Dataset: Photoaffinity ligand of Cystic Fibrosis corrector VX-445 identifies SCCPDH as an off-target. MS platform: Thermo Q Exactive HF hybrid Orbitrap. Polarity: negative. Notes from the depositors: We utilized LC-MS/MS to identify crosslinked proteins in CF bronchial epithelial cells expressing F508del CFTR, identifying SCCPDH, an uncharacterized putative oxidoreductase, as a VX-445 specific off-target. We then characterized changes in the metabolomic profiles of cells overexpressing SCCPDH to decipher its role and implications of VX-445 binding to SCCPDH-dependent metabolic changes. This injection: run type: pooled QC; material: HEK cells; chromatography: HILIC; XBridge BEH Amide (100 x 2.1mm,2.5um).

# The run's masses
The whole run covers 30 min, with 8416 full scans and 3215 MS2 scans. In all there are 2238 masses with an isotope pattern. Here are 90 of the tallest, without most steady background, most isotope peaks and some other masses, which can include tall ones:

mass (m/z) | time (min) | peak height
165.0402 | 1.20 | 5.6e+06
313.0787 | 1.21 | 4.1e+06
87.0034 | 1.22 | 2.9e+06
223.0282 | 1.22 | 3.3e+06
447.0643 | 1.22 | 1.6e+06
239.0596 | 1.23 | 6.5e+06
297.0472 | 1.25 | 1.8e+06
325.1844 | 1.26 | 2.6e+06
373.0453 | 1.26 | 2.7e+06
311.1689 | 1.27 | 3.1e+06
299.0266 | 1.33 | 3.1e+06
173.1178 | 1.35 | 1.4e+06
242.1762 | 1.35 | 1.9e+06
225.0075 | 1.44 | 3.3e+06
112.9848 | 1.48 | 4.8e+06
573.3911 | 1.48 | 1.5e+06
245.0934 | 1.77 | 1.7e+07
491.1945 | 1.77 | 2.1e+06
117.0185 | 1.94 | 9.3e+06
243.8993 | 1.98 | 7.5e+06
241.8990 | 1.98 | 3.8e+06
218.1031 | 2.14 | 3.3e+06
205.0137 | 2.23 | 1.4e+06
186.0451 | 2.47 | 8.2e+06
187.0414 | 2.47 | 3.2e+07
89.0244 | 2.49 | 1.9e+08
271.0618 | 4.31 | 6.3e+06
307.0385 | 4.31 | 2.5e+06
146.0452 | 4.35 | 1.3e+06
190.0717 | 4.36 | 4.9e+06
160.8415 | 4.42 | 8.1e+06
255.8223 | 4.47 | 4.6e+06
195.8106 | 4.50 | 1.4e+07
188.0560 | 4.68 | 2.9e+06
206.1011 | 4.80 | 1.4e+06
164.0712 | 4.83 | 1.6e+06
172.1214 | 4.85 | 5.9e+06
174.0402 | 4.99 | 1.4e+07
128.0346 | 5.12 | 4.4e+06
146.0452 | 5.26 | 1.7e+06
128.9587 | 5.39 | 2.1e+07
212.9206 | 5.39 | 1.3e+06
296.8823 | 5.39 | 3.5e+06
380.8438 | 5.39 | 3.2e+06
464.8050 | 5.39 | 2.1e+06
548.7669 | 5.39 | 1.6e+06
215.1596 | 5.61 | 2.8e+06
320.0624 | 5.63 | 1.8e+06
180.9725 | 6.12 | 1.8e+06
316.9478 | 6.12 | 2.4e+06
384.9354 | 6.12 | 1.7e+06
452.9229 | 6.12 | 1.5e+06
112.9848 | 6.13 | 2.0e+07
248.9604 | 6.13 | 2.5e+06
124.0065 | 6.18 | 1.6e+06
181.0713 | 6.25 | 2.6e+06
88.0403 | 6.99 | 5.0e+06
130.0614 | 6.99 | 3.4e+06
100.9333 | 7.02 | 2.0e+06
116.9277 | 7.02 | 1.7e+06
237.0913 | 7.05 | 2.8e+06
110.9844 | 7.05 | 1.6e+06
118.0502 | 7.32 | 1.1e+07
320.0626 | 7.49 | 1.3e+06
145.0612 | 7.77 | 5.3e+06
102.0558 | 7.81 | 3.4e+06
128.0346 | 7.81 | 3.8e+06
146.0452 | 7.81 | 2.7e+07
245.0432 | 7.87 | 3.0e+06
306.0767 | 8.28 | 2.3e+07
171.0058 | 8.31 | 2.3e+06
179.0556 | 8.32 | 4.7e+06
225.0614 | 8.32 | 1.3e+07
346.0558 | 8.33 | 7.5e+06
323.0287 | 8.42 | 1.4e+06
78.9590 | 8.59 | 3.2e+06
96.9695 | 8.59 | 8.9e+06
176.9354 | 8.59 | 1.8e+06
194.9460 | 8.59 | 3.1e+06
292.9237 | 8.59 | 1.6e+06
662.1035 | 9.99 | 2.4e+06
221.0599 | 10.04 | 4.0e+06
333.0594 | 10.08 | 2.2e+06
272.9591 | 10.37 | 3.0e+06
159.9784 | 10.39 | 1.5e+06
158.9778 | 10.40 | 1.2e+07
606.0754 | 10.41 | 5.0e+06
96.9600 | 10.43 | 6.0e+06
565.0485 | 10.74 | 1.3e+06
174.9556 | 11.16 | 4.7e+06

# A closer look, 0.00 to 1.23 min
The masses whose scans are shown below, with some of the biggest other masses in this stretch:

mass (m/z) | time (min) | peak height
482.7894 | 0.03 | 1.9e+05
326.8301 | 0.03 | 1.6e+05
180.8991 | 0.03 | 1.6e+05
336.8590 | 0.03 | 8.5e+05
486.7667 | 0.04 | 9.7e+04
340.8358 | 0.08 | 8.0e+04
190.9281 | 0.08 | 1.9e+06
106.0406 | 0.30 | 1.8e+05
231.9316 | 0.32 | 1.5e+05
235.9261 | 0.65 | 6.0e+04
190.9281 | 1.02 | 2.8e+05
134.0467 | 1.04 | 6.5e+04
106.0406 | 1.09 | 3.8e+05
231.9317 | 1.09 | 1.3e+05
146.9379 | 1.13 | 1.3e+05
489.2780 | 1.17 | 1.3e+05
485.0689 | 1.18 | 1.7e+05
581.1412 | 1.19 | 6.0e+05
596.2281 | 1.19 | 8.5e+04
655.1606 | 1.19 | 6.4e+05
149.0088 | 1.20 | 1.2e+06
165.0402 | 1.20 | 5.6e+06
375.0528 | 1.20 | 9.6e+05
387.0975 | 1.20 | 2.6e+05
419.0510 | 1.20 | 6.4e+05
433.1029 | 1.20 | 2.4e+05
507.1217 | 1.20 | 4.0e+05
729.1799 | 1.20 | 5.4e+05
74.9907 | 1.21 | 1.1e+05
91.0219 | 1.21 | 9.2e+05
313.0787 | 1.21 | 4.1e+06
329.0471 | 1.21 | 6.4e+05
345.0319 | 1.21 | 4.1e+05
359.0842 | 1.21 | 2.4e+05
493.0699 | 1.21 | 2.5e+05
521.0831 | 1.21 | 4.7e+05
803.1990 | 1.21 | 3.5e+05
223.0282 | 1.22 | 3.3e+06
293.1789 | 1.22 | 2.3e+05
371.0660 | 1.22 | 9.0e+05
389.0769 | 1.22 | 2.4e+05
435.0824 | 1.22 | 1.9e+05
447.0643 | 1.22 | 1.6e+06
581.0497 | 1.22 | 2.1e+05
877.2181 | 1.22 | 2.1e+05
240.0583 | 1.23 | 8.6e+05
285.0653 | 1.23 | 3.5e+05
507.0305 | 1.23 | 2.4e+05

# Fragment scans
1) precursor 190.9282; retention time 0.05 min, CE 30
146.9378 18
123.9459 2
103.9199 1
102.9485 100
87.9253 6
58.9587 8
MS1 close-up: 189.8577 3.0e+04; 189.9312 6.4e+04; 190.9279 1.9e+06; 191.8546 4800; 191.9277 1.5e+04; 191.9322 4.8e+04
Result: Likely inorganic or metal-containing ion.

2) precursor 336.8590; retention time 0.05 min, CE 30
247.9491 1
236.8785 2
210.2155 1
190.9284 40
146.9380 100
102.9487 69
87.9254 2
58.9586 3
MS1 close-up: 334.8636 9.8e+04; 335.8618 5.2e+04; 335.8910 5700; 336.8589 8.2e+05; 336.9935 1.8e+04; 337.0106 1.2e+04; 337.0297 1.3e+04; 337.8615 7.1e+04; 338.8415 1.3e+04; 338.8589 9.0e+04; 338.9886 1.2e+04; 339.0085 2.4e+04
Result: Likely inorganic or metal-containing ion.

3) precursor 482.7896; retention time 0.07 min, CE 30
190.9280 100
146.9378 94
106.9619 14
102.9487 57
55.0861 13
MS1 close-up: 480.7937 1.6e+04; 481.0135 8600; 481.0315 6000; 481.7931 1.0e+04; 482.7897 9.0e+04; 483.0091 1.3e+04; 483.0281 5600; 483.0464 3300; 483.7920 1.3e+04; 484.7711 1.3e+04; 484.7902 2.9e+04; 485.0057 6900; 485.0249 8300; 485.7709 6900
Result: Likely inorganic or metal-containing ion.

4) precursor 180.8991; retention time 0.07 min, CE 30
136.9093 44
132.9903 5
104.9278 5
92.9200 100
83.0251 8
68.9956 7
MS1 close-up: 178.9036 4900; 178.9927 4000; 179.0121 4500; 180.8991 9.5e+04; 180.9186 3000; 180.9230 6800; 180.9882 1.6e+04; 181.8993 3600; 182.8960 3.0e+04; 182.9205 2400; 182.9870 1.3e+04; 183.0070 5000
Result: Precursor loses CO2 to 136.9093.

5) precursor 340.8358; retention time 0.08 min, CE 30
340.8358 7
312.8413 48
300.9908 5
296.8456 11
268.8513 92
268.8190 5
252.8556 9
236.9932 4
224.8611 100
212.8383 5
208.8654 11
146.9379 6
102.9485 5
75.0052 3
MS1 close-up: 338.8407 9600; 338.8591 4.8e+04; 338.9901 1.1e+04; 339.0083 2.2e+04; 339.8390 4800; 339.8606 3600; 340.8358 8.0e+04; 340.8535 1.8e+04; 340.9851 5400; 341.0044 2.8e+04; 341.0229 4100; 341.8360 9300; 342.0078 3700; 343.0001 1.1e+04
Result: Likely inorganic or metal-containing ion.

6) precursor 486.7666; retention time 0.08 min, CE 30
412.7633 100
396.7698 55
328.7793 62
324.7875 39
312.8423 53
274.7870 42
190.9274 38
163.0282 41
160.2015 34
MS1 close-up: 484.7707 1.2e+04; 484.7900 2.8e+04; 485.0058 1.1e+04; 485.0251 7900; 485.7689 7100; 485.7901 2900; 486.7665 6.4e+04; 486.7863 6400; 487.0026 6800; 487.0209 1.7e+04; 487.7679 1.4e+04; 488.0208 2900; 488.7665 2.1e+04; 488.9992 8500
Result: Likely inorganic or metal-containing ion.

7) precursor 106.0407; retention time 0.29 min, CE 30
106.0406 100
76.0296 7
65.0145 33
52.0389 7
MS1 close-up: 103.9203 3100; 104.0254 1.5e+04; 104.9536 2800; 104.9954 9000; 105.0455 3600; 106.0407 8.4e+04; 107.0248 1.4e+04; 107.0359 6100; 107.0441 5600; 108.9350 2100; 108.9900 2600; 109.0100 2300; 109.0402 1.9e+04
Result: Ion C5H4N3-, likely [M-H]- of C5H5N3; structure open.
Peaks: 106.0406 C5H4N3- precursor; 65.0145 C3HN2-
Chance of each structure for C5H5N3 [M-H]-: 0.08 5H-imidazo[1,2-b]pyrazole, c1cn2[nH]ccc2n1; 0.03 6-methyl-1,2,4-triazacyclohepta-2,3,5,7-tetraene, CC1=CN=C=NN=C1; 0.89 something else

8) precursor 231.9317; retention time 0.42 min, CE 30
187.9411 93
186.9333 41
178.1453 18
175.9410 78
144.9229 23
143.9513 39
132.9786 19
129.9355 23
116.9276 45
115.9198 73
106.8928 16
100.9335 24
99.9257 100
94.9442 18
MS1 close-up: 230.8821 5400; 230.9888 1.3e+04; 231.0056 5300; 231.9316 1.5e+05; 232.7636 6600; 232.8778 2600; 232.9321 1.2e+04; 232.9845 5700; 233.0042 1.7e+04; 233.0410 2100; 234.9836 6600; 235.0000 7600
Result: Likely inorganic or metal-containing ion.

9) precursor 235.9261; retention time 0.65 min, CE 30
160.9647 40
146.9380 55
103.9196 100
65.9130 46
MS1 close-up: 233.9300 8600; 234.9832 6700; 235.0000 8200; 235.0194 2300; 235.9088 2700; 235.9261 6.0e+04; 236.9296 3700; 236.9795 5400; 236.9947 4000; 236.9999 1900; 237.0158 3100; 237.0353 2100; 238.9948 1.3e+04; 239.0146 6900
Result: Likely inorganic or metal-containing ion.

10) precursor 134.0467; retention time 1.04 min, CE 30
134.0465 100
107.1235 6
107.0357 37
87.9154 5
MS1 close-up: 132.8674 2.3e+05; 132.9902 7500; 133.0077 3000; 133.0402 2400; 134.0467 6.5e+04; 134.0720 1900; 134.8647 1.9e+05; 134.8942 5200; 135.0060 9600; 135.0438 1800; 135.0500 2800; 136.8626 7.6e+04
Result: Ion C5H4N5-, likely [M-H]- of C5H5N5; structure open.
Peaks: 134.0465 C5H4N5- precursor; 107.0357 C4H3N4-
Chance of each structure for C5H5N5 [M-H]-: 0.48 Adenine, Nc1nc[nH]c2ncnc1-2; 0.52 something else

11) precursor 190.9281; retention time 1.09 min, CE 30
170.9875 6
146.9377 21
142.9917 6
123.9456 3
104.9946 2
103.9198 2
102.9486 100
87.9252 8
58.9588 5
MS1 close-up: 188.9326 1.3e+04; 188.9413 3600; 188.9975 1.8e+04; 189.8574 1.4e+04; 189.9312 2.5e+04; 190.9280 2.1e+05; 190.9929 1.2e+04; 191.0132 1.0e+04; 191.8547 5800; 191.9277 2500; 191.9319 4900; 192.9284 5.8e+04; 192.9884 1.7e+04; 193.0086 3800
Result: Likely inorganic or metal-containing ion.

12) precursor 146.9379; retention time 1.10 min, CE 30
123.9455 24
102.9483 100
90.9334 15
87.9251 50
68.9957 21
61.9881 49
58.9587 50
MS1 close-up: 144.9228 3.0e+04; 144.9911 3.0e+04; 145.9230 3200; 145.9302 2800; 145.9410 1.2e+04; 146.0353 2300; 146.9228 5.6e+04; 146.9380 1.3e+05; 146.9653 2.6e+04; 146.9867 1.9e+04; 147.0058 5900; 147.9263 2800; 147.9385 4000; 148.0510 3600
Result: Likely inorganic or metal-containing ion.

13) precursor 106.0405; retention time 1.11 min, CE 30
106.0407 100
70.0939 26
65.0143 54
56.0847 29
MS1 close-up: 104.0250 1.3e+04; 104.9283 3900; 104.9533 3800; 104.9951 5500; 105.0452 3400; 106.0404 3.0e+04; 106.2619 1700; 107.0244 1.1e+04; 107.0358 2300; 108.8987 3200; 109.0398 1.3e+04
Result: Ion formula probably C5H4N3-.

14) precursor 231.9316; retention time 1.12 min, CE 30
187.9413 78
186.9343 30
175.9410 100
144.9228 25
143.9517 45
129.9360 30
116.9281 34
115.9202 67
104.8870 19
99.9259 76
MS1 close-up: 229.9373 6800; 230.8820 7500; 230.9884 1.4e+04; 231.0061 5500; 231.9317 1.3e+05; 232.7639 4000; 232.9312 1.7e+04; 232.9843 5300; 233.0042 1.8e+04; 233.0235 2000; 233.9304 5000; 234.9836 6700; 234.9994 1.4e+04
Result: Likely inorganic or metal-containing ion.

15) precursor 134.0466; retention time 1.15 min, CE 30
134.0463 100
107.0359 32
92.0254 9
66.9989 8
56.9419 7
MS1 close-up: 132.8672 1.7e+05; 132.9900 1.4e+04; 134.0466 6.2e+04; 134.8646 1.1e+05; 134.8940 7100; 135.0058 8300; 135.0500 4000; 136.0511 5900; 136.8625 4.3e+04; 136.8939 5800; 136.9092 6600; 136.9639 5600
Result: Likely Adenine, Nc1nc[nH]c2ncnc1-2 (C5H5N5, [M-H]-).
Peaks: 134.0463 C5H4N5- precursor; 107.0359 C4H3N4-; 92.0254 C4H2N3-
Chance of each structure for C5H5N5 [M-H]-: 0.87 Adenine, Nc1nc[nH]c2ncnc1-2; 0.03 1H-Pyrazolo[3,4-d]pyrimidin-4-amine, Nc1ncnc2[nH]ncc12; 0.10 something else

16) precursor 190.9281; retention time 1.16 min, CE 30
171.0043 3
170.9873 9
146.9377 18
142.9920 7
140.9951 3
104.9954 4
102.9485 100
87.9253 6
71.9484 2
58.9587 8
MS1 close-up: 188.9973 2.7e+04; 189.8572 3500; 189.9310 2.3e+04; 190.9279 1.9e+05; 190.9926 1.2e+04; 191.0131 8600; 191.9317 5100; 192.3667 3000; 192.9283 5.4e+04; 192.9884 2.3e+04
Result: Likely inorganic or metal-containing ion.

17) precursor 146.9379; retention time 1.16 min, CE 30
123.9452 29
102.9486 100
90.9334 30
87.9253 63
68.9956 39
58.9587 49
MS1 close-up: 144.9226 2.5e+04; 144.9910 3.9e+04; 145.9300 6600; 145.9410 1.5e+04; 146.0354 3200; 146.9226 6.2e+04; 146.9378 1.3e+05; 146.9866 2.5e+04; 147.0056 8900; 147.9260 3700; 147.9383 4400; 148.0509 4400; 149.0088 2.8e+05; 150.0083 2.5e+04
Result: Probably not a sample metabolite as such: iron adduct ion, FeC2H3O4-.

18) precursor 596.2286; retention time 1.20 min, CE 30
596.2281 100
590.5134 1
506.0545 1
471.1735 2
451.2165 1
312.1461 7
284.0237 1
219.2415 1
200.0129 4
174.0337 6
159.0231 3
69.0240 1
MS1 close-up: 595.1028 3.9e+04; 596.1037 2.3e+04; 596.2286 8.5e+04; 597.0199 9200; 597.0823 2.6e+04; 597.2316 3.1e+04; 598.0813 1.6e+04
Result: Likely Elexacaftor, Cc1nn(C)cc1S(=O)(=O)NC(=O)c1ccc(-n2ccc(OCC(C)(C)C(F)(F)F)n2)nc1N1CC(C)CC1(C)C (C26H34F3N7O4S, [M-H]-). Likely class: Pyridines and derivatives.
Chance of each structure for C26H34F3N7O4S [M-H]-: 0.89 Elexacaftor, Cc1nn(C)cc1S(=O)(=O)NC(=O)c1ccc(-n2ccc(OCC(C)(C)C(F)(F)F)n2)nc1N1CC(C)CC1(C)C; 0.11 something else

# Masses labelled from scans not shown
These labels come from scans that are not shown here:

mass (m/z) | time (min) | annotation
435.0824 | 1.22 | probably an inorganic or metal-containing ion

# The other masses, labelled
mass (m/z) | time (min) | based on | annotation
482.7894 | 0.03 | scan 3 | probably an inorganic or metal-containing ion
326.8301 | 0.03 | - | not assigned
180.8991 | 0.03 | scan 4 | not assigned
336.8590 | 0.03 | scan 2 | probably an inorganic or metal-containing ion
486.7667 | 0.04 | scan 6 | probably an inorganic or metal-containing ion
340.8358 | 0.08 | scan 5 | probably an inorganic or metal-containing ion
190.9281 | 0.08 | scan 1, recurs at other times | probably an inorganic or metal-containing ion (perhaps background, or a peak's tail)
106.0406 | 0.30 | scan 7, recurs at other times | probably C5H5N3 [M-H]- (perhaps background, or a peak's tail)
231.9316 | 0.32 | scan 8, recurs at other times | probably an inorganic or metal-containing ion (perhaps background, or a peak's tail)
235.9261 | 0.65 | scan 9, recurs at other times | probably an inorganic or metal-containing ion (perhaps background, or a peak's tail)
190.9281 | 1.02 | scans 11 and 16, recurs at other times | probably an inorganic or metal-containing ion (perhaps background, or a peak's tail)
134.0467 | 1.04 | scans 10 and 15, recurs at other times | likely Adenine, C5H5N5 [M-H]- (perhaps background, or a peak's tail)
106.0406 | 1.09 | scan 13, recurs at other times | tentatively C5H4N3- (perhaps background, or a peak's tail)
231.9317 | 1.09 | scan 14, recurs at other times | probably an inorganic or metal-containing ion (perhaps background, or a peak's tail)
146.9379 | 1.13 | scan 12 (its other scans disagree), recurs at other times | probably an inorganic or metal-containing ion (perhaps background, or a peak's tail)
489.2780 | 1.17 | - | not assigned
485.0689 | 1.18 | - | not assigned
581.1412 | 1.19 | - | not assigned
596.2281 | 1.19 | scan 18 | likely Elexacaftor, C26H34F3N7O4S [M-H]-
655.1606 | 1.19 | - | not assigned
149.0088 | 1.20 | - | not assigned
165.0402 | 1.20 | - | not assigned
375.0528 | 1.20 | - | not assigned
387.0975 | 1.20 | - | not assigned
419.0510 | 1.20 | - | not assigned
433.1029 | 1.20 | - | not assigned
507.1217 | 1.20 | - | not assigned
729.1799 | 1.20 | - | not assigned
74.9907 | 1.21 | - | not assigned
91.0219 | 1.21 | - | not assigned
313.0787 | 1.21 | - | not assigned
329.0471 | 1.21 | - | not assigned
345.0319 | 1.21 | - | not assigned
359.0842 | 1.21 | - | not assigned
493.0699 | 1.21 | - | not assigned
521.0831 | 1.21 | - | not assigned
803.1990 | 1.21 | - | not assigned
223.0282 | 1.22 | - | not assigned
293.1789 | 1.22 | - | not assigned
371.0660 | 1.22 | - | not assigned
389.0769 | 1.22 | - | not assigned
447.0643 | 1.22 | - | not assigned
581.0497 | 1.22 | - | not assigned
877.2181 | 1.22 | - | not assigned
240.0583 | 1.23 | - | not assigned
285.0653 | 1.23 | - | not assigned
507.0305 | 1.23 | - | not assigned